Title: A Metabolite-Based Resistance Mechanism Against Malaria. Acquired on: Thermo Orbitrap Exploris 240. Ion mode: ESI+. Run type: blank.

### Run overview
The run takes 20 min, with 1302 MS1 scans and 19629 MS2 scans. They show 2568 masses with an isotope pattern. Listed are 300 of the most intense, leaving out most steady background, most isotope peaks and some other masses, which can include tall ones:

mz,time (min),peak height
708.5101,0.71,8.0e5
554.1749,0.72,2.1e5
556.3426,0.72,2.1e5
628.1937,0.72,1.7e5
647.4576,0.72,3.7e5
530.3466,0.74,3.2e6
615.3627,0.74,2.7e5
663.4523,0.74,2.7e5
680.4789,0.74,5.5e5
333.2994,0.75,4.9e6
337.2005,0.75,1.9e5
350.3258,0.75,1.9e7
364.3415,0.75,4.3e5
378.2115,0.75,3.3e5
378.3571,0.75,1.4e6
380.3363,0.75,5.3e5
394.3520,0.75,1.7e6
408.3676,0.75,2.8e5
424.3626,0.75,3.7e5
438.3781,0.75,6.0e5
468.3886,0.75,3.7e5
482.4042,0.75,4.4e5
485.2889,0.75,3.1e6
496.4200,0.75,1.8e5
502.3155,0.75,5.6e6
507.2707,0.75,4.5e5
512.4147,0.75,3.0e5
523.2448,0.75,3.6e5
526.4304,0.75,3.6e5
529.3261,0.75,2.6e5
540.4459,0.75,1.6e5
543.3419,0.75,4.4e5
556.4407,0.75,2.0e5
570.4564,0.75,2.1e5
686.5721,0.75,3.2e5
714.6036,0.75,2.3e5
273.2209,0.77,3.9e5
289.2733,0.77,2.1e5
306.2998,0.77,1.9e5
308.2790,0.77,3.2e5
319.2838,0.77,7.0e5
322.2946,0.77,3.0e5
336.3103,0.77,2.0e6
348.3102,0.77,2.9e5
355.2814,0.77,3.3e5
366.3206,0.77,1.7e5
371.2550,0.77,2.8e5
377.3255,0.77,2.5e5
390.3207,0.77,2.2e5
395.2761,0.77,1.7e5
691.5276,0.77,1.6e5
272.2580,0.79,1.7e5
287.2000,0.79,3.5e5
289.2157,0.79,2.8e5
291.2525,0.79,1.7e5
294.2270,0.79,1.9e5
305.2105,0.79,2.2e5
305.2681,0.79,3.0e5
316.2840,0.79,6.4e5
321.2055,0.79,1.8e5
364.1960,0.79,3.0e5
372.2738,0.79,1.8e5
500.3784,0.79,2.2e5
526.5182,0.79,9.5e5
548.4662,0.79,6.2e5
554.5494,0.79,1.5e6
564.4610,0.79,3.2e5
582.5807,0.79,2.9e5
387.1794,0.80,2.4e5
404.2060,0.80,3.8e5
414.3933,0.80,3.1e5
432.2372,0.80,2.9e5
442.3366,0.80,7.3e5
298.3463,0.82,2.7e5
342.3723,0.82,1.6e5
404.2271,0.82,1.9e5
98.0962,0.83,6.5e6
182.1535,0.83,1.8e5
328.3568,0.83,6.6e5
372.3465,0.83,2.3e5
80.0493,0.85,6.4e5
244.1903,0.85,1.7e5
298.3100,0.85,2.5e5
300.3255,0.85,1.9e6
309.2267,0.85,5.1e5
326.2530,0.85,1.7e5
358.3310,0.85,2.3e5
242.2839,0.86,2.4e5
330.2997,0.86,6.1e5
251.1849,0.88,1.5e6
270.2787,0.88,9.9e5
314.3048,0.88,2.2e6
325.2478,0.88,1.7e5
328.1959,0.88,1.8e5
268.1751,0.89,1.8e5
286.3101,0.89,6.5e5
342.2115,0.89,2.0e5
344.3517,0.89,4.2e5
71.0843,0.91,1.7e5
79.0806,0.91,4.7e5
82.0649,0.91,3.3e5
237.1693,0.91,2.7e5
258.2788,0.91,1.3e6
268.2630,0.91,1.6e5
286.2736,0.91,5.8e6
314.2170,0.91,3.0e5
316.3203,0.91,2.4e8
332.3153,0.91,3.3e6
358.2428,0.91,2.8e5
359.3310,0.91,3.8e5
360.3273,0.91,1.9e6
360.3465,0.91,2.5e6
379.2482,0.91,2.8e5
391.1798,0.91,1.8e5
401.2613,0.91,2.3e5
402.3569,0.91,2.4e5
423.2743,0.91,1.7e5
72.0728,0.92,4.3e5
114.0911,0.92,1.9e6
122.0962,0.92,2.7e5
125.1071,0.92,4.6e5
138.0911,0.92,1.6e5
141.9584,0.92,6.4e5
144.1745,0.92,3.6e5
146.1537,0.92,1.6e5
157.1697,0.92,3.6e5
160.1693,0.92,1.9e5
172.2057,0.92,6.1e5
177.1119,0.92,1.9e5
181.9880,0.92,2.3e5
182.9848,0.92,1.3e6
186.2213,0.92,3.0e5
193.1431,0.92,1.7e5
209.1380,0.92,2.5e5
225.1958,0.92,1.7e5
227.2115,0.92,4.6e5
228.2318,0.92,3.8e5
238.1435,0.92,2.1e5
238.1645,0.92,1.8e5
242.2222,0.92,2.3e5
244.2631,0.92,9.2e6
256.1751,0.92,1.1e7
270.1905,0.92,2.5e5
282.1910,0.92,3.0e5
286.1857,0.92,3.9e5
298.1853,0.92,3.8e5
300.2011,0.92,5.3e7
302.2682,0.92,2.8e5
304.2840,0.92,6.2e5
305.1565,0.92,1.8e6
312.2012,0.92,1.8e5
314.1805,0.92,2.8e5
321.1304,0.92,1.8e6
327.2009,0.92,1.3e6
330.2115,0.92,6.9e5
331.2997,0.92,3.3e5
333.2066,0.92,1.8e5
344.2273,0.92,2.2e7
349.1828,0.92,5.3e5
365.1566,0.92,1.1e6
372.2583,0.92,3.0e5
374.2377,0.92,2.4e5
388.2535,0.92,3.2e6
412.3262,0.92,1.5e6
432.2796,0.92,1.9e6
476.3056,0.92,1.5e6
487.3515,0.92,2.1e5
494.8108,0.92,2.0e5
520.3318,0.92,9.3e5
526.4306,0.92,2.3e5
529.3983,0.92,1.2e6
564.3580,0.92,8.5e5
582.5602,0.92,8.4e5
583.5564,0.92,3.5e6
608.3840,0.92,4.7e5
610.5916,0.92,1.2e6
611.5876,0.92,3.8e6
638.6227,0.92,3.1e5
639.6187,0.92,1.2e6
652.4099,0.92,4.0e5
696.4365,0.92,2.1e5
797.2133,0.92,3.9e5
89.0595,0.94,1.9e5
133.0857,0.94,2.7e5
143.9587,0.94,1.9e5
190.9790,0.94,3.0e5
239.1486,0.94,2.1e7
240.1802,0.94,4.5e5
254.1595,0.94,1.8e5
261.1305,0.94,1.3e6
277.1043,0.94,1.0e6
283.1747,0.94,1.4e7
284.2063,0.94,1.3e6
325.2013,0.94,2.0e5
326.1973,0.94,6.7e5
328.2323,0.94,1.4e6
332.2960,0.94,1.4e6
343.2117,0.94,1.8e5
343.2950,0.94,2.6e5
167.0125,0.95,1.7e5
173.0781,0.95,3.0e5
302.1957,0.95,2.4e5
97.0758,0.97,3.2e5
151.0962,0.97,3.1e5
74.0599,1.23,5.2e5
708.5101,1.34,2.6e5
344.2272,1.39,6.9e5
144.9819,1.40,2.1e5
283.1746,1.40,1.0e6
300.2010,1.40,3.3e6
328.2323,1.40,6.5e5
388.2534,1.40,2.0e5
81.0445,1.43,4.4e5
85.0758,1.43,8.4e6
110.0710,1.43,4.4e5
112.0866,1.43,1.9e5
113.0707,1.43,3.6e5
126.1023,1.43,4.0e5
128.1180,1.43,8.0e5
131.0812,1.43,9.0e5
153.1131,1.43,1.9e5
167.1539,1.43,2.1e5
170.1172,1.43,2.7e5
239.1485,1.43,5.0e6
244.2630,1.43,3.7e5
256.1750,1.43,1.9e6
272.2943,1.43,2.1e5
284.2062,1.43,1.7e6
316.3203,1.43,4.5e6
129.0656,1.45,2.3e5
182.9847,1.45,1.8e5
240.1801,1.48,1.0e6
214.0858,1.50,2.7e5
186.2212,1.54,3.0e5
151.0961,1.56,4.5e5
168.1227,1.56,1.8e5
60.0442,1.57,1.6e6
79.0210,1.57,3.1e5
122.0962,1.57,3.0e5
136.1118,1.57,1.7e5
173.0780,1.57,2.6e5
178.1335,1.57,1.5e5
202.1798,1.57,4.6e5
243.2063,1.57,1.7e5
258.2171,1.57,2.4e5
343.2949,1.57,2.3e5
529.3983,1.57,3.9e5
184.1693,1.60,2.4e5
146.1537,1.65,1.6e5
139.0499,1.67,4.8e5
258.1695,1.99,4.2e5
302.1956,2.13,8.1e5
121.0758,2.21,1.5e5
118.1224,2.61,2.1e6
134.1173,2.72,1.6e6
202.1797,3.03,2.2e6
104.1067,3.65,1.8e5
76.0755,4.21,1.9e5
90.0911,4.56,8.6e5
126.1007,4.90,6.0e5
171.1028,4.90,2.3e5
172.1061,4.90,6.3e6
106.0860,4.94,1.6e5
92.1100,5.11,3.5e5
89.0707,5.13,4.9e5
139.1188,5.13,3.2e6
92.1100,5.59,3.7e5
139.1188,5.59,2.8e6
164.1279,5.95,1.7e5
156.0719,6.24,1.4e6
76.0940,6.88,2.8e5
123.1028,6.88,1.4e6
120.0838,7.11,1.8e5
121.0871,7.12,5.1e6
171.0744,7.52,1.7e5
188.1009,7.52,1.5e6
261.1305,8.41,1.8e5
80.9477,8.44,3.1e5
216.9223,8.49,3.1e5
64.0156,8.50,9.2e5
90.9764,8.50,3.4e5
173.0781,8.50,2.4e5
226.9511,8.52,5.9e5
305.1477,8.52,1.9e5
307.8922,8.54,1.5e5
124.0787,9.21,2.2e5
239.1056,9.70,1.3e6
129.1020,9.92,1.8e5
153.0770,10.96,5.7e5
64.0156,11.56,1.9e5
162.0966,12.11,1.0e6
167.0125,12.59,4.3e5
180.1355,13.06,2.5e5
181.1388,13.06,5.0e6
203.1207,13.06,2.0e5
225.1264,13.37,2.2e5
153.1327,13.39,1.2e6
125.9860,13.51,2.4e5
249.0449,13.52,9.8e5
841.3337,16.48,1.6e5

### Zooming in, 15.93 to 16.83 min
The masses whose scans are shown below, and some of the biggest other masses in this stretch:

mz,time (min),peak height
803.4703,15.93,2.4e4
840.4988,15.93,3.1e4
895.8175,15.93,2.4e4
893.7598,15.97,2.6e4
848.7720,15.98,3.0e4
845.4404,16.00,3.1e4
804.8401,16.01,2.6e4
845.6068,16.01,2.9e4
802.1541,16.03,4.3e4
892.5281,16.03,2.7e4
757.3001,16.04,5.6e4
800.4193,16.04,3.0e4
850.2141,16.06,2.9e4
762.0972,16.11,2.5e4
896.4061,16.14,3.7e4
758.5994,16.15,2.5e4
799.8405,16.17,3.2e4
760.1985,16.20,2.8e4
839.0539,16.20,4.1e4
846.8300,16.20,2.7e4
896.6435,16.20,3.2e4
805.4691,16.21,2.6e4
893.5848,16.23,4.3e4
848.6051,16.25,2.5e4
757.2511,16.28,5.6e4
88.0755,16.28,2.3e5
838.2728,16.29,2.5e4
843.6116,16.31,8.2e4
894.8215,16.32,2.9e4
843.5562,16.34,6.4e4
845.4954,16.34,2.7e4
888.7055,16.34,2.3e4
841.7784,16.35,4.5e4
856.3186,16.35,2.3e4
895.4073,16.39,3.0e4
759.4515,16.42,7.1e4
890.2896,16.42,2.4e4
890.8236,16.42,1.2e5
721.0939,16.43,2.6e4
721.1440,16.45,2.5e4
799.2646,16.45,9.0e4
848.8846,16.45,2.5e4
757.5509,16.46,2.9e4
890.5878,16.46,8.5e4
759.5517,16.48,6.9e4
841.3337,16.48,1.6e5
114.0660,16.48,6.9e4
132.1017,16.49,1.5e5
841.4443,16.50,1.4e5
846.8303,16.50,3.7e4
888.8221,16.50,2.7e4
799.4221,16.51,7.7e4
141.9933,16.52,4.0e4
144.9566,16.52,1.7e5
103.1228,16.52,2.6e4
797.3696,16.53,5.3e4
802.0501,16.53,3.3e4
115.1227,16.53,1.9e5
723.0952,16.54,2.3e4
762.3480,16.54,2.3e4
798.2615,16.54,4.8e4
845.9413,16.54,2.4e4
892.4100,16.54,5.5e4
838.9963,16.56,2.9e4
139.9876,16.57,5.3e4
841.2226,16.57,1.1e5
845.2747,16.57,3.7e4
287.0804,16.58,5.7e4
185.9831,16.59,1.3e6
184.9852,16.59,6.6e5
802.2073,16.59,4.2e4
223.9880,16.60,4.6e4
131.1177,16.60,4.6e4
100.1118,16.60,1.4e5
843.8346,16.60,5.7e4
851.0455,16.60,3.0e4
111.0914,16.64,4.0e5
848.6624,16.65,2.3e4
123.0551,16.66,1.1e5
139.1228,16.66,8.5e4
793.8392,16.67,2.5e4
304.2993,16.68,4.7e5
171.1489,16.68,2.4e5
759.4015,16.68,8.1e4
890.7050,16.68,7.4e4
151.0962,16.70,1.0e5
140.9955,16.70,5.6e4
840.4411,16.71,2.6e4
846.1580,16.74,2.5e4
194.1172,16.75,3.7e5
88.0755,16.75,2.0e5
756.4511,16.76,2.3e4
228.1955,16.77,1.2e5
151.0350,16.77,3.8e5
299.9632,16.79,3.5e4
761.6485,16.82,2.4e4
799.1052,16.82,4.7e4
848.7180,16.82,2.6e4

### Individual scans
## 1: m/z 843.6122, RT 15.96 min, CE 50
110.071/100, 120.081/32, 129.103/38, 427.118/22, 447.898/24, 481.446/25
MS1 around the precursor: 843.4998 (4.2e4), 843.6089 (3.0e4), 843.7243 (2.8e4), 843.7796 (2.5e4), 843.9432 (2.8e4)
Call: No confident formula. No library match. The spectrum may be mixed.

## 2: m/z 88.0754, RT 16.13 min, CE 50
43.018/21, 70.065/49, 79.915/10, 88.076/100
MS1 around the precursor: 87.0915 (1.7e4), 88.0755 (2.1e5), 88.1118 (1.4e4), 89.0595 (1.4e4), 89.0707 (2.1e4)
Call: Ion C4H10NO+, likely [M+H]+ of C4H9NO; structure open. (p = 0.76).
Chance of each structure for C4H9NO [M+H]+:
- 2-(1-Aziridinyl)ethanol, OCCN1CC1, p=0.24
- 3-aminobut-3-en-2-ol, C=C(N)C(C)O, p=0.04
- something else, p=0.72
Peak formulas, by exact mass:
- 88.076: C4H10NO+ precursor
- 70.065: C4H8N+ (H2O lost)
- 43.018: C2H3O+ (C2H7N lost)

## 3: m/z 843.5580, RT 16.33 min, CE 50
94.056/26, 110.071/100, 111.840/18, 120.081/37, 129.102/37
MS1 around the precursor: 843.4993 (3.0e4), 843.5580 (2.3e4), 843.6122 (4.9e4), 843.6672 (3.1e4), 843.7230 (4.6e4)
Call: No confident formula. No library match. The spectrum may be mixed.

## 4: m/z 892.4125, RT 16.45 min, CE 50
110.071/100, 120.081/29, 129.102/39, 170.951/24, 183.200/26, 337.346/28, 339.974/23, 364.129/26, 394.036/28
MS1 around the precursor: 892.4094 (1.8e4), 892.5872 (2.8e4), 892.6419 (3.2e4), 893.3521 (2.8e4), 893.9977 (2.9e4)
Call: No confident formula. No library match. The spectrum may be mixed.

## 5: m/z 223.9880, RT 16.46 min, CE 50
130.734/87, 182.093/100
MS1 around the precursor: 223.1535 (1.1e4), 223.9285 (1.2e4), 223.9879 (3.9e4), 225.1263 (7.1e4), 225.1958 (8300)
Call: Reads as inorganic or metal-containing ion. This scan alone may not settle the call. (p = 0.74)

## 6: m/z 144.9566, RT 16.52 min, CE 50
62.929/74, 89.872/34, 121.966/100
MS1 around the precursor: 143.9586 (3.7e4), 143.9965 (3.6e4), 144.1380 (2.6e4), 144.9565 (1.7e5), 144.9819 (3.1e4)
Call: Reads as inorganic or metal-containing ion. This scan alone may not settle the call. (p = 0.78)

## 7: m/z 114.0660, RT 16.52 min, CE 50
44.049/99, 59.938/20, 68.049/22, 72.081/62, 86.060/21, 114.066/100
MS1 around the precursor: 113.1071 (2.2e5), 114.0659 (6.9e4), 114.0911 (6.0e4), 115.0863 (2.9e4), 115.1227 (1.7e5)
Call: No confident formula. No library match. The spectrum may be mixed.

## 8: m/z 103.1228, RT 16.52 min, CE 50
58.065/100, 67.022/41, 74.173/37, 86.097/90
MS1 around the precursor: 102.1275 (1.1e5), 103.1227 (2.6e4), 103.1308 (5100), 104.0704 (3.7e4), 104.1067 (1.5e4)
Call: Ion C5H15N2+, likely [M+H]+ of C5H14N2; structure open. (p = 0.93). Class: Organonitrogen compounds.
Chance of each structure for C5H14N2 [M+H]+:
- Dimethylaminopropylamine, CN(C)CCCN, p=0.25
- 2-methylbutane-1,1-diamine, CCC(C)C(N)N, p=0.11
- N-Isopropylethylenediamine, CC(C)NCCN, p=0.09
- something else, p=0.55
Peak formulas, by exact mass:
- 86.097: C5H12N+ (NH3 lost)
- 58.065: C3H8N+ (C2H7N lost)

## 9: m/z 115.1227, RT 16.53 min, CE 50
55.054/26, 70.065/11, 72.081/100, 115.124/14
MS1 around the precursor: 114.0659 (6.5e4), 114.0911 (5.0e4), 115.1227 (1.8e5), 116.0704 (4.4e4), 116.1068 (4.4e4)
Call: Ion C6H15N2+, likely [M+H]+ of C6H14N2; structure open. (p = 0.74).
Chance of each structure for C6H14N2 [M+H]+:
- 2,4,5-trimethylimidazolidine, CC1NC(C)C(C)N1, p=0.05
- 2-methyl-1,3-diazepane, CC1NCCCCN1, p=0.04
- N'-ethenylbutane-1,4-diamine, C=CNCCCCN, p=0.04
- 2-(aziridin-1-yl)-2-methylpropan-1-amine, CC(C)(CN)N1CC1, p=0.03
- something else, p=0.84
Peak formulas, by exact mass:
- 115.124: C6H15N2+ precursor
- 72.081: C4H10N+ (C2H5N lost)
- 70.065: C4H8N+ (C2H7N lost)
- 55.054: C4H7+ (C2H8N2 lost)

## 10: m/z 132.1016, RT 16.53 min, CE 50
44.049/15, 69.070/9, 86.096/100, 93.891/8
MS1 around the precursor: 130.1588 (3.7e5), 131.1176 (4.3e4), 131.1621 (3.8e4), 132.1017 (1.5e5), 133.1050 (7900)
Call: Likely Leucine, CC(C)CC(N)C(=O)O or a close isomer (C6H13NO2, [M+H]+). (p = 0.82).
Peak formulas, by exact mass:
- 86.096: C5H12N+ (CH2O2 lost)
- 69.070: C5H9+ (CH5NO2 lost)
- 44.049: C2H6N+ (C4H8O2 lost)

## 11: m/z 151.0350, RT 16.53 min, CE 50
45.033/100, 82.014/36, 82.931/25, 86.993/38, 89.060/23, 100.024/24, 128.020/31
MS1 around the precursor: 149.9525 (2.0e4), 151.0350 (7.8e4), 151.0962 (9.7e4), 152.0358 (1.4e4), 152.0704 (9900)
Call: No confident formula. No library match. The spectrum may be mixed.

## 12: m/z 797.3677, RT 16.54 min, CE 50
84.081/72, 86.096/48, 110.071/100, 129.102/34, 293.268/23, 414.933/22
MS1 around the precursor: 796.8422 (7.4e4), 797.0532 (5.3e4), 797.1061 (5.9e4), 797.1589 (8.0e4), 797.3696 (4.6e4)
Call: No confident formula. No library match. The spectrum may be mixed.

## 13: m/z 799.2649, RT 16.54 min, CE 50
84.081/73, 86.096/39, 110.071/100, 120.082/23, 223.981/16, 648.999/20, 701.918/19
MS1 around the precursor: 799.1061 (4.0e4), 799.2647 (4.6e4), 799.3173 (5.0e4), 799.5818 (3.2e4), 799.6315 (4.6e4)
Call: No confident formula. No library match. The spectrum may be mixed.

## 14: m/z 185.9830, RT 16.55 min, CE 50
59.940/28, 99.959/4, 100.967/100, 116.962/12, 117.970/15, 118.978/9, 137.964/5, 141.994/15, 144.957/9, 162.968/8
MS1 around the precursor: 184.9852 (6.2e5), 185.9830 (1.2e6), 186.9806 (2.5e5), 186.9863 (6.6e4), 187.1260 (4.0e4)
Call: Reads as inorganic or metal-containing ion. (p = 0.80)

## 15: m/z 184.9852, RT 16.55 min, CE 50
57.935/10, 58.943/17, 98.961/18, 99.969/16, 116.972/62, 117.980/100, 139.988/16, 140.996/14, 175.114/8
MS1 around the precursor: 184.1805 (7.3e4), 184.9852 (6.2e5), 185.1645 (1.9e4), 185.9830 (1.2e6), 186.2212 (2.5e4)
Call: Reads as inorganic or metal-containing ion. (p = 0.80)

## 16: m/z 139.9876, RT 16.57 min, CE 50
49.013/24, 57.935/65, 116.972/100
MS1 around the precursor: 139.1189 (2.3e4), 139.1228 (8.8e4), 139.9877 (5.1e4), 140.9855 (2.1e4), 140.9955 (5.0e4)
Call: Reads as inorganic or metal-containing ion. This scan alone may not settle the call. (p = 0.78)

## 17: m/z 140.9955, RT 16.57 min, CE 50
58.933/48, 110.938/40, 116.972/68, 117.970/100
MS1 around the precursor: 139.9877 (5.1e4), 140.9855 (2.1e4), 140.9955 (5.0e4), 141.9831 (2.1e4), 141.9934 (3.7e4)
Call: Reads as inorganic or metal-containing ion. This scan alone may not settle the call. (p = 0.78) The spectrum may be mixed.

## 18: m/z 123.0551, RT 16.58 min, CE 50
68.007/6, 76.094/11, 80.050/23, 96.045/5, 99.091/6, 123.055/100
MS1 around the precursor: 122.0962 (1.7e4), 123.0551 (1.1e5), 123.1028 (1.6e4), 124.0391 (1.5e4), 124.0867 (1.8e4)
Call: Ion C6H7N2O+, likely [M+H]+ of C6H6N2O; structure open.

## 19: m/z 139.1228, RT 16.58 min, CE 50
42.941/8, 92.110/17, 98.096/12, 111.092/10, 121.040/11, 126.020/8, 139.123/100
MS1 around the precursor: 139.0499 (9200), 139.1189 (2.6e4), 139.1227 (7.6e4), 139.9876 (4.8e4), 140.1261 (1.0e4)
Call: The ion is C8H15N2+.

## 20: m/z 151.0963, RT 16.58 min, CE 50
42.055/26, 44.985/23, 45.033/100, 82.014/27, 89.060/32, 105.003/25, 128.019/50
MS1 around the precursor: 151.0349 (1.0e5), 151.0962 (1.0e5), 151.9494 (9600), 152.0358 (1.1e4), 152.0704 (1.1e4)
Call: Ion C6H15O4+, likely [M+H]+ of C6H14O4; structure open. Some main peaks are unassigned, so the spectrum may be mixed. The spectrum may be mixed.

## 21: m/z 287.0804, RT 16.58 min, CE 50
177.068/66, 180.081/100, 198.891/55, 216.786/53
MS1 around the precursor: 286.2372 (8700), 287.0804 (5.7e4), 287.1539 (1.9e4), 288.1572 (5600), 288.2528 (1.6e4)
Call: Best ion formula, uncertain: C9H21O6P2+. This scan alone may not settle the call. Some main peaks are unassigned, so the spectrum may be mixed.

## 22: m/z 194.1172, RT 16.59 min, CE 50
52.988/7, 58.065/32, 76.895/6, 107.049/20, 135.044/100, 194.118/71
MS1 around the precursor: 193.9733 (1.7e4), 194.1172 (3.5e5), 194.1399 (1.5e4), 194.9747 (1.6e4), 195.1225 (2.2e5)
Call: Neutral losses: C3H9N to 135.044. No confident formula. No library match.

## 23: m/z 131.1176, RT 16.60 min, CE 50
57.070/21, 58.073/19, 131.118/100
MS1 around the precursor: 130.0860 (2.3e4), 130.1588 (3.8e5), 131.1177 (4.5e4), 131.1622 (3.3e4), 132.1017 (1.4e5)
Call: Ion C6H15N2O+, likely [M+H]+ of C6H14N2O; structure open. (p = 0.73).
Peak formulas, by exact mass:
- 131.118: C6H15N2O+ precursor
- 57.070: C4H9+ (C2H6N2O lost)

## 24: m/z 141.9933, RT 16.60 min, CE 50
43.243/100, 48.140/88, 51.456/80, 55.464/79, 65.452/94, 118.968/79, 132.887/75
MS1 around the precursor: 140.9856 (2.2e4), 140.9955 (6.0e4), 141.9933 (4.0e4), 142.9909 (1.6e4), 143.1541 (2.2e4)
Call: Reads as inorganic or metal-containing ion. This scan alone may not settle the call. (p = 0.78) The spectrum may be mixed.

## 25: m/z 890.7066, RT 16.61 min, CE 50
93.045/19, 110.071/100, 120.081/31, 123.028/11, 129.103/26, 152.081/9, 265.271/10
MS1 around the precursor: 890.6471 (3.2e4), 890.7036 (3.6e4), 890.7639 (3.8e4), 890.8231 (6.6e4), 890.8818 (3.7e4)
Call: No confident formula. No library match. The spectrum may be mixed.

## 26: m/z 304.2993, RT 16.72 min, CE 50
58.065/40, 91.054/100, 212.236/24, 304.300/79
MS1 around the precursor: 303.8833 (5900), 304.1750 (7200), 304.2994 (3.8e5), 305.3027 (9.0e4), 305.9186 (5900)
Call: [M]+ of C21H38N: Benzododecinium, CCCCCCCCCCCC[N+](C)(C)Cc1ccccc1, or an isomer much like it. (p = 0.97). Class: Benzene and substituted derivatives.
Peak formulas, by exact mass:
- 304.300: C21H38N+ precursor
- 212.236: C14H30N+ (C7H8 lost)
- 91.054: C7H7+
- 58.065: C3H8N+

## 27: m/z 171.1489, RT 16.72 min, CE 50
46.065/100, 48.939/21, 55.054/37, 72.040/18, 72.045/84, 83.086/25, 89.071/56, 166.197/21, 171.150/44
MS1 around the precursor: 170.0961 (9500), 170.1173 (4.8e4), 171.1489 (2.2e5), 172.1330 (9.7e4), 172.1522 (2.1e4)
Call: Ion C9H19N2O+, likely [M+H]+ of C9H18N2O; structure open. (p = 0.91). Class: Organic carbonic acids and derivatives.
Chance of each structure for C9H18N2O [M+H]+:
- 3-Cyclohexyl-1,1-dimethylurea, CN(C)C(=O)NC1CCCCC1, p=0.28
- something else, p=0.72
Peak formulas, by exact mass:
- 171.150: C9H19N2O+ precursor
- 89.071: C3H9N2O+ (C6H10 lost)
- 83.086: C6H11+ (C3H8N2O lost)
- 72.045: C3H6NO+ (C6H13N lost)
- 55.054: C4H7+
- 46.065: C2H8N+

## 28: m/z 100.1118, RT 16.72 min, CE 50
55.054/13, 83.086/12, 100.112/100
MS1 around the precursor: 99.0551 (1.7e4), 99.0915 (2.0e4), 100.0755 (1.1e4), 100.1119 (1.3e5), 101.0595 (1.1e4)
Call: The ion is C6H14N+. (p = 1.00).
Peak formulas, by exact mass:
- 100.112: C6H14N+ precursor
- 83.086: C6H11+ (NH3 lost)
- 55.054: C4H7+ (C2H7N lost)

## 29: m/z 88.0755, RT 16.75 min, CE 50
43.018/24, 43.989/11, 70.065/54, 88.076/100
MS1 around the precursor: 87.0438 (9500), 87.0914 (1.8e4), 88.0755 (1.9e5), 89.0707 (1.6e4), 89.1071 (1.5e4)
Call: Ion C4H10NO+, likely [M+H]+ of C4H9NO; structure open. (p = 0.91).
Chance of each structure for C4H9NO [M+H]+:
- 3-aminobutan-2-one, CC(=O)C(C)N, p=0.18
- something else, p=0.82
Peak formulas, by exact mass:
- 88.076: C4H10NO+ precursor
- 70.065: C4H8N+ (H2O lost)
- 43.018: C2H3O+ (C2H7N lost)

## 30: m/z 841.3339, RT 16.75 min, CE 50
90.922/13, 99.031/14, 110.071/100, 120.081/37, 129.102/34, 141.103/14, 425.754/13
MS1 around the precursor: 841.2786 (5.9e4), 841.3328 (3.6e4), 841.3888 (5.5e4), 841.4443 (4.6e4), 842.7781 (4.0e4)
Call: No confident formula. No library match. The spectrum may be mixed.

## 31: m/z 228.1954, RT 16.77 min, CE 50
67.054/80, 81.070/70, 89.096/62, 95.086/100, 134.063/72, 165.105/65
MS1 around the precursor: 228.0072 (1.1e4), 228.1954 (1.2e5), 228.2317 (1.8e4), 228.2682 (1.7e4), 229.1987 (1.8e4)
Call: The ion is C13H26NO2+. (p = 1.00).
Peak formulas, by exact mass:
- 95.086: C7H11+
- 89.096: C5H13O+
- 81.070: C6H9+
- 67.054: C5H7+

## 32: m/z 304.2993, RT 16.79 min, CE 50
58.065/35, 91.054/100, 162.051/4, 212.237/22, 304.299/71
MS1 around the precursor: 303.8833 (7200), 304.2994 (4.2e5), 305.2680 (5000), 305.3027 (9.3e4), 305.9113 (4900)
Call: The ion is C21H38N+. (p = 1.00). Class: Benzene and substituted derivatives.
Peak formulas, by exact mass:
- 304.299: C21H38N+ precursor
- 212.237: C14H30N+ (C7H8 lost)
- 91.054: C7H7+
- 58.065: C3H8N+

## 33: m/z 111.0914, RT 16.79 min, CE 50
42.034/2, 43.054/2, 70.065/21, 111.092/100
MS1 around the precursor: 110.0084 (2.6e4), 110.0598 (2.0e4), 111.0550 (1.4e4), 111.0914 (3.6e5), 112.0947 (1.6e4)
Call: The ion is C6H11N2+. (p = 0.99).
Peak formulas, by exact mass:
- 111.092: C6H11N2+ precursor
- 70.065: C4H8N+ (C2H3N lost)
- 43.054: C3H7+ (C3H4N2 lost)
- 42.034: C2H4N+ (C4H7N lost)

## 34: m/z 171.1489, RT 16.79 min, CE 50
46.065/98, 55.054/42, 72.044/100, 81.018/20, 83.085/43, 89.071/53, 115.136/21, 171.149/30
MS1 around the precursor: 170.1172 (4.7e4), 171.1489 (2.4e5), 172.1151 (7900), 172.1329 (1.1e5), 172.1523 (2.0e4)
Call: Best structure, with high confidence: 3-Cyclohexyl-1,1-dimethylurea, CN(C)C(=O)NC1CCCCC1 (C9H18N2O, [M+H]+). (p = 0.92).
Chance of each structure for C9H18N2O [M+H]+:
- 3-Cyclohexyl-1,1-dimethylurea, CN(C)C(=O)NC1CCCCC1, p=0.92
- something else, p=0.08
Peak formulas, by exact mass:
- 171.149: C9H19N2O+ precursor
- 89.071: C3H9N2O+ (C6H10 lost)
- 83.085: C6H11+ (C3H8N2O lost)
- 72.044: C3H6NO+ (C6H13N lost)
- 55.054: C4H7+
- 46.065: C2H8N+

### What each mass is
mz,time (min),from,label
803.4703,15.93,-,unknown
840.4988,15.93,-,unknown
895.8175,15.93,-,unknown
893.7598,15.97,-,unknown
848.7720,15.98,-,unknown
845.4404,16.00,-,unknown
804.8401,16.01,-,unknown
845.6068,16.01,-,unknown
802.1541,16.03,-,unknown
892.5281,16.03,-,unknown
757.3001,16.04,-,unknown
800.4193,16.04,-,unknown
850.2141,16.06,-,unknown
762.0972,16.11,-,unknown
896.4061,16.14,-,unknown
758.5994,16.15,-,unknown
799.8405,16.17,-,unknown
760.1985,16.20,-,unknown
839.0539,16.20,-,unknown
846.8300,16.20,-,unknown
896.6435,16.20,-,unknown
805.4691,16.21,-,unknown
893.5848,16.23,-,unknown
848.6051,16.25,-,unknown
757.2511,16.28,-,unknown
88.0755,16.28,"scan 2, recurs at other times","probably C4H9NO [M+H]+ (perhaps background, or a peak's tail)"
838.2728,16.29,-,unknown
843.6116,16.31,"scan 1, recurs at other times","unknown (perhaps background, or a peak's tail)"
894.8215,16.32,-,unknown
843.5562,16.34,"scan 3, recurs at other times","unknown (perhaps background, or a peak's tail)"
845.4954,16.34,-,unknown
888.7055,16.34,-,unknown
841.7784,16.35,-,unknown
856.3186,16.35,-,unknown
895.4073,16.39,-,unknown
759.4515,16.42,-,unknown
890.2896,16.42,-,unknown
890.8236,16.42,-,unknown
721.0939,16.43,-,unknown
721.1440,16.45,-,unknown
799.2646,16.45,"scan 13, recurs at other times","unknown (perhaps background, or a peak's tail)"
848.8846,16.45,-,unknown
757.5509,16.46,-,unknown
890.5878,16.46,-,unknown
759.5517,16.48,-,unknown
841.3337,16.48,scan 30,unknown
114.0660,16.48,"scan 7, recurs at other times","unknown (perhaps background, or a peak's tail)"
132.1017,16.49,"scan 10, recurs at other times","likely Leucine or an isomer, C6H13NO2 [M+H]+ (perhaps background, or a peak's tail)"
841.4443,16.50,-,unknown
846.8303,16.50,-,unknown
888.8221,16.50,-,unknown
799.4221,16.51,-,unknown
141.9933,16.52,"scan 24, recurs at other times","probably an inorganic or metal-containing ion (perhaps background, or a peak's tail)"
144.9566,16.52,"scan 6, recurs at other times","probably an inorganic or metal-containing ion (perhaps background, or a peak's tail)"
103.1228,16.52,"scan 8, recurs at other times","probably C5H14N2 [M+H]+ (perhaps background, or a peak's tail)"
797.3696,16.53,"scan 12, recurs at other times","unknown (perhaps background, or a peak's tail)"
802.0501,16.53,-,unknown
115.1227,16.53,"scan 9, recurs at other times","probably C6H14N2 [M+H]+ (perhaps background, or a peak's tail)"
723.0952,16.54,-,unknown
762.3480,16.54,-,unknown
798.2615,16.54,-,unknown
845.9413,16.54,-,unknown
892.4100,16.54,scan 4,unknown
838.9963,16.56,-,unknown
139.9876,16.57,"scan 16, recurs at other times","probably an inorganic or metal-containing ion (perhaps background, or a peak's tail)"
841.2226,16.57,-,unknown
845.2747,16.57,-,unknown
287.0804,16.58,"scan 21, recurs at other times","tentatively C9H21O6P2+ (the spectrum may be mixed) (perhaps background, or a peak's tail)"
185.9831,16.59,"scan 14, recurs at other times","probably an inorganic or metal-containing ion (perhaps background, or a peak's tail)"
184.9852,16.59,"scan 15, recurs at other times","probably an inorganic or metal-containing ion (perhaps background, or a peak's tail)"
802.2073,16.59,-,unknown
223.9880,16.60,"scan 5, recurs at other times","probably an inorganic or metal-containing ion (perhaps background, or a peak's tail)"
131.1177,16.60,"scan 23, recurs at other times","probably C6H14N2O [M+H]+ (perhaps background, or a peak's tail)"
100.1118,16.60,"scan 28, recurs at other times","C6H14N+ (perhaps background, or a peak's tail)"
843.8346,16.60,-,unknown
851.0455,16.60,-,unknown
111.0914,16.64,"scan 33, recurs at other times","C6H11N2+ (perhaps background, or a peak's tail)"
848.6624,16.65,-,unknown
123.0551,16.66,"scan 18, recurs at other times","probably C6H6N2O [M+H]+ (perhaps background, or a peak's tail)"
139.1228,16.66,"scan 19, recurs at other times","probably C8H15N2+ (perhaps background, or a peak's tail)"
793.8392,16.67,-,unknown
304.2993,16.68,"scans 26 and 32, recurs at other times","Benzododecinium or an isomer, C21H38N [M]+, usually a lab contaminant (perhaps background, or a peak's tail)"
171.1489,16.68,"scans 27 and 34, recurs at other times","3-Cyclohexyl-1,1-dimethylurea, C9H18N2O [M+H]+ (perhaps background, or a peak's tail)"
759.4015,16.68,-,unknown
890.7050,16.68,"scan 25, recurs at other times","unknown (perhaps background, or a peak's tail)"
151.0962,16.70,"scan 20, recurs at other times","probably C6H14O4 [M+H]+ (the spectrum may be mixed) (perhaps background, or a peak's tail)"
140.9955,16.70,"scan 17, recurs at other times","probably an inorganic or metal-containing ion (perhaps background, or a peak's tail)"
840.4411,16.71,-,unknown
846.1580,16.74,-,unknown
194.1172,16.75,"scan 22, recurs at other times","unknown (perhaps background, or a peak's tail)"
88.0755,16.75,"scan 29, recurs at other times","probably C4H9NO [M+H]+ (perhaps background, or a peak's tail)"
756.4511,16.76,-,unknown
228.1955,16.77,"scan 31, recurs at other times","C13H26NO2+ (perhaps background, or a peak's tail)"
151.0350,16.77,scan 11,unknown
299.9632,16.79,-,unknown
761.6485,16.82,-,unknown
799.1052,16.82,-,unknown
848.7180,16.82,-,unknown